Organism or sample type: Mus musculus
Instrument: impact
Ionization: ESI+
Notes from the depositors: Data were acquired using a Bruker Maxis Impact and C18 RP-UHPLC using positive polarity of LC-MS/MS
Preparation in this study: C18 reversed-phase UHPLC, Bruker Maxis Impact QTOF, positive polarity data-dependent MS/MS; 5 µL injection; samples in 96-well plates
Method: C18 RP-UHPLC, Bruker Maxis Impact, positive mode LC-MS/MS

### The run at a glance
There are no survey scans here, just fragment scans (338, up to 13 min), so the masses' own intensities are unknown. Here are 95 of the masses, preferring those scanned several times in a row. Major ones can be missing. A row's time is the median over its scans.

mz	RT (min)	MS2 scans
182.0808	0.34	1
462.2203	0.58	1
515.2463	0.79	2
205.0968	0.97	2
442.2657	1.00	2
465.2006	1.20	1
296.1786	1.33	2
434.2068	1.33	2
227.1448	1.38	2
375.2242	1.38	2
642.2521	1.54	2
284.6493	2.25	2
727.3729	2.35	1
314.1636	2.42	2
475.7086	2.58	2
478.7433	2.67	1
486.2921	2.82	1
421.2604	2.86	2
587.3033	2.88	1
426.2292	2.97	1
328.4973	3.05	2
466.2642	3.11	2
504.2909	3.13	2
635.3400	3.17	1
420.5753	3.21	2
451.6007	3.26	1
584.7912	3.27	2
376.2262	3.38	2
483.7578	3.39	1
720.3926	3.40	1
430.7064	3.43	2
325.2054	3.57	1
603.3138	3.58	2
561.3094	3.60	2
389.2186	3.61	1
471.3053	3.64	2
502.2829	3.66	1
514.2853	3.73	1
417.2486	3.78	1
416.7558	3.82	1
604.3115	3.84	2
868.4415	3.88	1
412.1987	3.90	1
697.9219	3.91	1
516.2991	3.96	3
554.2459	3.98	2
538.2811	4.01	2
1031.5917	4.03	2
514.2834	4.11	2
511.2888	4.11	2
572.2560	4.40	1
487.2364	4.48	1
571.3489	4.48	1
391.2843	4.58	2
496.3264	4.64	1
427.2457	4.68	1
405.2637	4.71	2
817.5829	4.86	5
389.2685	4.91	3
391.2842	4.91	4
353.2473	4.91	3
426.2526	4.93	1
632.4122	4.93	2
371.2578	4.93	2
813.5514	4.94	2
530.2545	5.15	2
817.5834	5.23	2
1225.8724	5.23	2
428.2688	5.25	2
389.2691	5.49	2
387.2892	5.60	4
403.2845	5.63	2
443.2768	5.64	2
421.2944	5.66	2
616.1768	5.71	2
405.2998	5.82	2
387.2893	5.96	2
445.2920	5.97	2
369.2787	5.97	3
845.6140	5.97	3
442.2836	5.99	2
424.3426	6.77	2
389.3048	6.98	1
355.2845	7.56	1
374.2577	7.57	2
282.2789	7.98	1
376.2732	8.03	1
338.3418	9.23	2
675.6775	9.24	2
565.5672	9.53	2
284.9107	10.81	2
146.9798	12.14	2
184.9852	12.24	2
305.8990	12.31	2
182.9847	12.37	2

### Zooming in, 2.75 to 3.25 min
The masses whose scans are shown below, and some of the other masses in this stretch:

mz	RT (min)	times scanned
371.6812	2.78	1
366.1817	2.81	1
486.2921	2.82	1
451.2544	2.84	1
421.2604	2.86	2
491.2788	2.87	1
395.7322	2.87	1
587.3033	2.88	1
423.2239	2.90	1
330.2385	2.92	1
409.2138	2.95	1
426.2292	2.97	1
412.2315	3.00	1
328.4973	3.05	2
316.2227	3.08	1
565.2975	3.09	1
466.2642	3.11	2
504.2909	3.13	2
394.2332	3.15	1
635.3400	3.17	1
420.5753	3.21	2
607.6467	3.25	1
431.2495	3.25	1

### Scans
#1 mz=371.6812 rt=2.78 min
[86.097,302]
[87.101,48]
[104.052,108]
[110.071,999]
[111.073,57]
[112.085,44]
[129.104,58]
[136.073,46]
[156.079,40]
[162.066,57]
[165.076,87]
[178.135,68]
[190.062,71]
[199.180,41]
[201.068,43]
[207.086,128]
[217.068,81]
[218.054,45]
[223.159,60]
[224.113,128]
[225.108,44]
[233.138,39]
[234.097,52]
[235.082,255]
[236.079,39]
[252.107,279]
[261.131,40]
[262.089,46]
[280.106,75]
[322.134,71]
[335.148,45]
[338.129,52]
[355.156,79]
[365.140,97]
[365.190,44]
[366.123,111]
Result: Small ions: 165.076 C7H9N4O+, 110.071 C5H8N3+. Commonly read as 110.071 (histidine immonium), though other structures fit. No confident formula. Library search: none.

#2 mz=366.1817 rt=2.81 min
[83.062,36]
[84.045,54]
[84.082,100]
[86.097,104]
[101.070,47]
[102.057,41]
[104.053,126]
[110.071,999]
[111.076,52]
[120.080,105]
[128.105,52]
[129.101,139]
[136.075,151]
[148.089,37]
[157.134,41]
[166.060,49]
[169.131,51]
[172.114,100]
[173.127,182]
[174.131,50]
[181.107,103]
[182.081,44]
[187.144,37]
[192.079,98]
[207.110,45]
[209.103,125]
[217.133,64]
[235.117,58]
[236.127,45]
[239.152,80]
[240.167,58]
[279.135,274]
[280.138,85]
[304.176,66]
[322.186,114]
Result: Small ions: 136.075 C8H10NO+, 110.071 C5H8N3+. Commonly read as 136.075 (tyrosine immonium), 110.071 (histidine immonium), though other structures fit. No confident formula. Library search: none.

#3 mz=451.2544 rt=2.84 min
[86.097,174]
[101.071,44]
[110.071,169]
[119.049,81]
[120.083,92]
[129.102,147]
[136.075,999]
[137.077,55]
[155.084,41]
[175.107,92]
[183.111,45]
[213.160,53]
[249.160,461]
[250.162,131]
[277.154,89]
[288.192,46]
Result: Ion C22H35N4O6+, likely [M+H]+ of C22H34N4O6; structure open. Confidence 0.98. Class: Polypeptides.
Structure candidates for C22H34N4O6 [M+H]+, most likely first: CC(C)CC(NC(=O)C(N)Cc1ccc(O)cc1)C(=O)NCC(=O)NC(C(=O)O)C(C)C (in silico), p=0.08 | CCC(C)C(NC(=O)C(N)Cc1ccc(O)cc1)C(=O)NCC(=O)NC(C(=O)O)C(C)C (in silico), p=0.04 | none of these, p=0.88
Assigned peaks: 86.097: C5H12N+ | 101.071: C4H9N2O+ | 110.071: C5H8N3+ | 119.049: C8H7O+ | 129.102: C6H13N2O+ | 136.075: C8H10NO+ | 175.107: C7H15N2O3+ | 213.160: C11H21N2O2+ | 249.160: C14H21N2O2+ | 277.154: C15H21N2O3+ | 288.192: C13H26N3O4+

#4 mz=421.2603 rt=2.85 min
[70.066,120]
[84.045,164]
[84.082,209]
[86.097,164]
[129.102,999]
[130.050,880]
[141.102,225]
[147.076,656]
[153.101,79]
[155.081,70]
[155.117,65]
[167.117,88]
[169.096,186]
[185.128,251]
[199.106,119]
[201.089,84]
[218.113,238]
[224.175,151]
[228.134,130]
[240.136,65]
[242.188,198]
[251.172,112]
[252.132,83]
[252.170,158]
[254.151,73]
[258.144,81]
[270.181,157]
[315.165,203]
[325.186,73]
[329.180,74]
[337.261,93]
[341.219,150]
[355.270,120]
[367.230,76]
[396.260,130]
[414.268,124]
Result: Small ions: 169.096 C8H13N2O2+, 147.076 C5H11N2O3+, 141.102 C7H13N2O+, 130.050 C5H8NO3+, 129.102 C6H13N2O+. No confident formula. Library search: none.

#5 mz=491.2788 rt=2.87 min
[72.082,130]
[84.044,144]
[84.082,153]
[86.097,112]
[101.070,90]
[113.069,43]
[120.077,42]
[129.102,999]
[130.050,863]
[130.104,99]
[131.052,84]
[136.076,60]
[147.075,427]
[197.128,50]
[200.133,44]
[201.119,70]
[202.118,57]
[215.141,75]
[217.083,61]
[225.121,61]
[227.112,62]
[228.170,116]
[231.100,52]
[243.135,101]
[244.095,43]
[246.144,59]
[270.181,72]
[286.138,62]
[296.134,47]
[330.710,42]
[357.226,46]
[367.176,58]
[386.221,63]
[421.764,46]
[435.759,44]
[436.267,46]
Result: Small ions: 130.050 C5H8NO3+, 129.102 C6H13N2O+, 101.070 C4H9N2O+, 84.044 C4H6NO+. No confident formula. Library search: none.

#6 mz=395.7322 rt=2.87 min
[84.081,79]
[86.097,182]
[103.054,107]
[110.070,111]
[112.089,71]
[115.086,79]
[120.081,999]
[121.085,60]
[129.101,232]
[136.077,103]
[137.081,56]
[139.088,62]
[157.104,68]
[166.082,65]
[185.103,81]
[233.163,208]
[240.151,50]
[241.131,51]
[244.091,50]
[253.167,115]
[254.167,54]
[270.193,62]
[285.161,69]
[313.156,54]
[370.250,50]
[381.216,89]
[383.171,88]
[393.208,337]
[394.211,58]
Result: Small ions: 137.081 C6H9N4+, 120.081 C8H10N+, 103.054 C8H7+, 84.081 C5H10N+. Commonly read as 120.081 (phenylalanine immonium), though other structures fit. No confident formula. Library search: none.

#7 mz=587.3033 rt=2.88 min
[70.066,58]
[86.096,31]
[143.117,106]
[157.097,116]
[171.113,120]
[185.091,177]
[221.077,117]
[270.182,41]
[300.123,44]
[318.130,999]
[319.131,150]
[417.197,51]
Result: Ion C25H43N6O10+, likely [M+H]+ of C25H42N6O10; structure open. Confidence 0.99. Class: Carboxylic acids and derivatives.
Structure candidates for C25H42N6O10 [M+H]+, most likely first: CC(C)CC(NC(=O)CN)C(=O)NC(C(=O)N1CCCC1C(=O)NC(CO)C(=O)NC(CC(=O)O)C(=O)O)C(C)C (in silico), p=0.11 | none of these, p=0.89
Assigned peaks: 143.117: C7H15N2O+ | 157.097: C7H13N2O2+ | 171.113: C8H15N2O2+ | 300.123: C17H18NO4+ | 318.130: C12H20N3O7+ | 417.197: C17H29N4O8+

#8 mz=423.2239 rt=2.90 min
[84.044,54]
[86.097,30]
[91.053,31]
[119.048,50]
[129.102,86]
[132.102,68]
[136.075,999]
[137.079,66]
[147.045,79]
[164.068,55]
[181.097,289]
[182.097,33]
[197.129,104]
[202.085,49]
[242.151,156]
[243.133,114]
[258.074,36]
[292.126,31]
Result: Tentatively Tyr-Gln-Leu, CC(C)CC(NC(=O)C(CCC(N)=O)NC(=O)C(N)Cc1ccc(O)cc1)C(=O)O or a related isomer (C20H30N4O6, [M+H]+). Confidence 0.52. Class: Carboxylic acids and derivatives.
Structure candidates for C20H30N4O6 [M+H]+, most likely first: Tyr-Gln-Leu, CC(C)CC(NC(=O)C(CCC(N)=O)NC(=O)C(N)Cc1ccc(O)cc1)C(=O)O, p=0.34 | Tyr-Gln-Ile, CCC(C)C(NC(=O)C(CCC(N)=O)NC(=O)C(N)Cc1ccc(O)cc1)C(=O)O, p=0.11 | none of these, p=0.55
Assigned peaks: 84.044: C4H6NO+ | 129.102: C6H13N2O+ | 132.102: C6H14NO2+ | 136.075: C8H10NO+ | 147.045: C9H7O2+ | 181.097: C9H13N2O2+ | 197.129: C10H17N2O2+ | 202.085: C12H12NO2+ | 243.133: C11H19N2O4+

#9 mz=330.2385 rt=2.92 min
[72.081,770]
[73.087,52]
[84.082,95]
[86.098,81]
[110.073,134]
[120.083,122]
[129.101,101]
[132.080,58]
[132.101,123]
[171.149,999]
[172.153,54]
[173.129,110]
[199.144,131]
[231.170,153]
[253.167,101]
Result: Ion C16H32N3O4+, likely [M+H]+ of C16H31N3O4; structure open. Confidence 0.95.
Structure candidates for C16H31N3O4 [M+H]+, most likely first: Val-Val-Leu, CC(C)CC(NC(=O)C(NC(=O)C(N)C(C)C)C(C)C)C(=O)O, p=0.29 | Val-Val-Ile, CCC(C)C(NC(=O)C(NC(=O)C(N)C(C)C)C(C)C)C(=O)O, p=0.18 | none of these, p=0.53
Assigned peaks: 72.081: C4H10N+ | 132.080: C9H10N+ | 132.101: C6H14NO2+ | 171.149: C9H19N2O+ | 173.129: C8H17N2O2+ | 199.144: C10H19N2O2+ | 231.170: C11H23N2O3+ (loss of C5H9NO) | 253.167: C14H23NO3+•

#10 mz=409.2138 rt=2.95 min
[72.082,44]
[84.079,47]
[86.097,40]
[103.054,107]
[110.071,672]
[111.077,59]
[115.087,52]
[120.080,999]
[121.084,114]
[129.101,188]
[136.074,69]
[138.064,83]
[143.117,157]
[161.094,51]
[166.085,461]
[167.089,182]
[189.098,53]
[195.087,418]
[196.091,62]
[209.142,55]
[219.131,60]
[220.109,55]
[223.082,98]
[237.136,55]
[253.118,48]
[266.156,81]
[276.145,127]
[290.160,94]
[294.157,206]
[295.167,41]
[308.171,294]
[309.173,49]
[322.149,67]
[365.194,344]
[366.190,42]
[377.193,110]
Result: Small ions: 143.117 C7H15N2O+, 120.080 C8H10N+, 115.087 C5H11N2O+, 110.071 C5H8N3+, 103.054 C8H7+. Commonly read as 120.080 (phenylalanine immonium), 110.071 (histidine immonium), though other structures fit. No confident formula. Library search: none.

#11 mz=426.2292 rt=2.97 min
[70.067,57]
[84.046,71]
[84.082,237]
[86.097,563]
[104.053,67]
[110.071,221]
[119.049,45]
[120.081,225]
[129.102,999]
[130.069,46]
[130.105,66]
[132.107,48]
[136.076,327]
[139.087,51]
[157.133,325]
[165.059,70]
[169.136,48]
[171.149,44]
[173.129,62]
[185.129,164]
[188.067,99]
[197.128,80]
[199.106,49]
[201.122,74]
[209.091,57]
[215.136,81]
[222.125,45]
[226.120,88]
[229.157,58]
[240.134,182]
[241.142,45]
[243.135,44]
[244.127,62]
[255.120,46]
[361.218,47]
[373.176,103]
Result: Small ions: 157.133 C8H17N2O+, 139.087 C7H11N2O+, 136.076 C8H10NO+, 129.102 C6H13N2O+, 110.071 C5H8N3+. Commonly read as 136.076 (tyrosine immonium), 110.071 (histidine immonium), though other structures fit. No confident formula. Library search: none.

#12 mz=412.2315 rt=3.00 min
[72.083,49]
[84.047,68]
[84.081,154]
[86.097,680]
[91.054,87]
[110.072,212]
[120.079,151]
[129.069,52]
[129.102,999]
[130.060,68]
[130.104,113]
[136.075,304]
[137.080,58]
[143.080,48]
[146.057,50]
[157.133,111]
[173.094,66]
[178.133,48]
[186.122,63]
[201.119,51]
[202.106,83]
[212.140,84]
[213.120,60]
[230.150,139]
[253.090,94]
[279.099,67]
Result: Small ions: 157.133 C8H17N2O+, 136.075 C8H10NO+, 129.102 C6H13N2O+, 129.069 C10H9+, 91.054 C7H7+. Commonly read as 136.075 (tyrosine immonium), though other structures fit. No confident formula. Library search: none.

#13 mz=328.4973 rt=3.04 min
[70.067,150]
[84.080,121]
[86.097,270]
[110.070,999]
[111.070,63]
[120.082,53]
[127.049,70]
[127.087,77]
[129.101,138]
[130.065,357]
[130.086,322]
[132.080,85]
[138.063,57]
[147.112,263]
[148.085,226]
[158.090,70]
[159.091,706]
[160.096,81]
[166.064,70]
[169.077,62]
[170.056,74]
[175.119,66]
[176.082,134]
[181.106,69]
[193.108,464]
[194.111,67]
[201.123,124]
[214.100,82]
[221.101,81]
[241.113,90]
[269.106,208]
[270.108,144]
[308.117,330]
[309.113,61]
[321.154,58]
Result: Small ions: 127.049 C5H7N2O2+, 86.097 C5H12N+. Commonly read as 86.097 (leucine or isoleucine immonium), though other structures fit. No confident formula. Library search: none.

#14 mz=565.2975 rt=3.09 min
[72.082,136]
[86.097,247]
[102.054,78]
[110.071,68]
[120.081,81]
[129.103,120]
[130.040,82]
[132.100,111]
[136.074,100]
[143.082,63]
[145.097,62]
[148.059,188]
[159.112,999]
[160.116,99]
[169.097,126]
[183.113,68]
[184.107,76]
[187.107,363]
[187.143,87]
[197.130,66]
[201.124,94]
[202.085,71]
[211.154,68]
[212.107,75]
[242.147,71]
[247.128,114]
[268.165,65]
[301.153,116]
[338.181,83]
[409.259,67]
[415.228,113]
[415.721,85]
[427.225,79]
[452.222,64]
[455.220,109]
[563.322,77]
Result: Small ions: 169.097 C8H13N2O2+, 159.112 C7H15N2O2+, 145.097 C6H13N2O2+, 143.082 C6H11N2O2+, 120.081 C8H10N+, 110.071 C5H8N3+. Ranked ion formulas (unconfirmed): C26H41N6O8+ 0.10. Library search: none.

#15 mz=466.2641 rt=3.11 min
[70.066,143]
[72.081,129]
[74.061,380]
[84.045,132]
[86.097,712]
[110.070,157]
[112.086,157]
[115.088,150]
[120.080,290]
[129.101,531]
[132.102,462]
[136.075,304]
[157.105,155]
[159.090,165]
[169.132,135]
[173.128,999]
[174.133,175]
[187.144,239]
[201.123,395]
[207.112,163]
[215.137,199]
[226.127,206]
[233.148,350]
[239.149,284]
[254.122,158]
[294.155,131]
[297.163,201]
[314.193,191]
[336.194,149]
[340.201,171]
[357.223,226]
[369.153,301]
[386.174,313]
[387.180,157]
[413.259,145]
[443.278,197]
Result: Best ion formula, uncertain: C20H37N5NaO6+. This ion alone may not settle the call. Confidence 0.74.
Assigned peaks: 72.081: C4H10N+ | 84.045: C4H6NO+ | 86.097: C5H12N+ | 120.080: C8H10N+ | 129.101: C6H13N2O+ | 132.102: C6H14NO2+ | 136.075: C8H10NO+ | 157.105: C4H14N4NaO+ | 159.090: C10H11N2+ | 173.128: C8H17N2O2+ | 187.144: C9H19N2O2+ | 201.123: C9H17N2O3+ | 207.112: C11H15N2O2+ | 233.148: C10H21N2O4+ | 239.149: C10H23O6+ | 254.122: C8H17N5NaO3+ | 314.193: C14H29NNaO5+ | 357.223: C17H34NaO6+

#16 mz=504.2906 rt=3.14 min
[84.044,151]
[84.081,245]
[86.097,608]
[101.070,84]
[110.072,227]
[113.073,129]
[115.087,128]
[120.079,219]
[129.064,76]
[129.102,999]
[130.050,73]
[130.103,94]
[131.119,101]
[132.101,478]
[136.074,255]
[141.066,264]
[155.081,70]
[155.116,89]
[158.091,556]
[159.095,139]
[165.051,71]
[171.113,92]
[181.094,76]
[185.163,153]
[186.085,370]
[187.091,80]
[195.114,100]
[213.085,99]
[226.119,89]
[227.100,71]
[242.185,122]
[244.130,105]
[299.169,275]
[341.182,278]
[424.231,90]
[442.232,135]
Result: Small ions: 171.113 C8H15N2O2+, 155.081 C7H11N2O2+, 141.066 C6H9N2O2+, 132.101 C6H14NO2+, 130.050 C5H8NO3+, 129.102 C6H13N2O+, 101.070 C4H9N2O+, 86.097 C5H12N+, 84.081 C5H10N+. Commonly read as 86.097 (leucine or isoleucine immonium), 84.081 (lysine or pipecolate immonium), though other structures fit. No confident formula. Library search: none.

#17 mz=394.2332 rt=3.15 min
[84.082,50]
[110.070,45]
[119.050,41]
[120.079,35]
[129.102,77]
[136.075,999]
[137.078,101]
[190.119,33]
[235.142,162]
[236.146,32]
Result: Ion C20H32N3O5+, likely [M+H]+ of C20H31N3O5; structure open. Confidence 0.97.
Structure candidates for C20H31N3O5 [M+H]+, most likely first: Tyr-Val-Ile, CCC(C)C(NC(=O)C(NC(=O)C(N)Cc1ccc(O)cc1)C(C)C)C(=O)O, p=0.08 | Tyr-Val-Leu, CC(C)CC(NC(=O)C(NC(=O)C(N)Cc1ccc(O)cc1)C(C)C)C(=O)O, p=0.07 | none of these, p=0.85
Assigned peaks: 84.082: C5H10N+ | 110.070: C5H8N3+ | 119.050: C8H7O+ | 129.102: C6H13N2O+ | 136.075: C8H10NO+

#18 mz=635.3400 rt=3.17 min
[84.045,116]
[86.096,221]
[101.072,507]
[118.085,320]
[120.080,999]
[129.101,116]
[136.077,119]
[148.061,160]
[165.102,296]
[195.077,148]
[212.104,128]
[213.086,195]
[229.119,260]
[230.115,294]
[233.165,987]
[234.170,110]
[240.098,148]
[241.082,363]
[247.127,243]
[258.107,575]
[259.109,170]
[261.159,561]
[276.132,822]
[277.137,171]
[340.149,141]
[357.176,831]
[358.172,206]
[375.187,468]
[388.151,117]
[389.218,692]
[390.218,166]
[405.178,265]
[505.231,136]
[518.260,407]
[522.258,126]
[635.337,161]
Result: Ion C30H47N6O9+, likely [M+H]+ of C30H46N6O9; structure open. Confidence 0.99. Class: Carboxylic acids and derivatives.
Structure candidates for C30H46N6O9 [M+H]+, most likely first: CCC(C)C(N)C(=O)NC(Cc1ccccc1)C(=O)NC(CCC(N)=O)C(=O)NC(CCC(=O)O)C(=O)NC(C(=O)O)C(C)C (in silico), p=0.22 | none of these, p=0.78
Assigned peaks: 86.096: C5H12N+ | 118.085: C5H12NO2+ | 120.080: C8H10N+ | 165.102: C9H13N2O+ | 195.077: C9H11N2O3+ | 212.104: C11H16O4+• | 213.086: C9H13N2O4+ | 230.115: C12H14N4O+• | 233.165: C14H21N2O+ | 240.098: C10H14N3O4+ | 258.107: C10H16N3O5+ | 261.159: C15H21N2O2+ | 276.132: C12H16N6O2+• | 340.149: C15H22N3O6+ | 357.176: C15H25N4O6+ | 375.187: C15H27N4O7+ | 388.151: C21H24O7+• | 390.218: C12H32N5O9+ | 405.178: C21H27NO7+• | 518.260: C25H36N5O7+ | 522.258: C29H36N3O6+ | 635.337: precursor

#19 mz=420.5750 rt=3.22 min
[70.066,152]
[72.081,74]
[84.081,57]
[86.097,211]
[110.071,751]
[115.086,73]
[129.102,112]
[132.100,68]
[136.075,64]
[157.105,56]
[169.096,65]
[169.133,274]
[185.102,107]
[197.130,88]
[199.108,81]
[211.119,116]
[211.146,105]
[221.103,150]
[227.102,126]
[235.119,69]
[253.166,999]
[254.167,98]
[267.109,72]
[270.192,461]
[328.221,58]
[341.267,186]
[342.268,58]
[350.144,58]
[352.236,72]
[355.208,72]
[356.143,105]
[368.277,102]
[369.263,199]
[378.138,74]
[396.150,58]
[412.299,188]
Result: Small ions: 169.133 C9H17N2O+, 129.102 C6H13N2O+, 110.071 C5H8N3+, 84.081 C5H10N+. Commonly read as 110.071 (histidine immonium), though other structures fit. No confident formula. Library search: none.

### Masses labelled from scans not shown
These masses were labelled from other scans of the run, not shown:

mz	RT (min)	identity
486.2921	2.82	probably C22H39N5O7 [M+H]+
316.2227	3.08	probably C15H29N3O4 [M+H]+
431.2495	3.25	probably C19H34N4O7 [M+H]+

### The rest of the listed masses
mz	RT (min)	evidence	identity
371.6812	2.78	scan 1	unlabelled
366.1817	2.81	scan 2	unlabelled
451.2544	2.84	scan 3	probably C22H34N4O6 [M+H]+
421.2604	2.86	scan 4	unlabelled
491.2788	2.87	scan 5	unlabelled
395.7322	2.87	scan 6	unlabelled
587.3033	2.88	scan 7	probably C25H42N6O10 [M+H]+
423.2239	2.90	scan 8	tentatively Tyr-Gln-Leu or an isomer, C20H30N4O6 [M+H]+
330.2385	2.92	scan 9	probably C16H31N3O4 [M+H]+
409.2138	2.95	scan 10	unlabelled
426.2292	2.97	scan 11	unlabelled
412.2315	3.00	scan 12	unlabelled
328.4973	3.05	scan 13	unlabelled
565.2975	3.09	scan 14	unlabelled
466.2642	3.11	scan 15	tentatively C20H37N5NaO6+
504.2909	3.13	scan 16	unlabelled
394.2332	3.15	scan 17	probably C20H31N3O5 [M+H]+
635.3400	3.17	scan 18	probably C30H46N6O9 [M+H]+
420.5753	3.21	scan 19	unlabelled
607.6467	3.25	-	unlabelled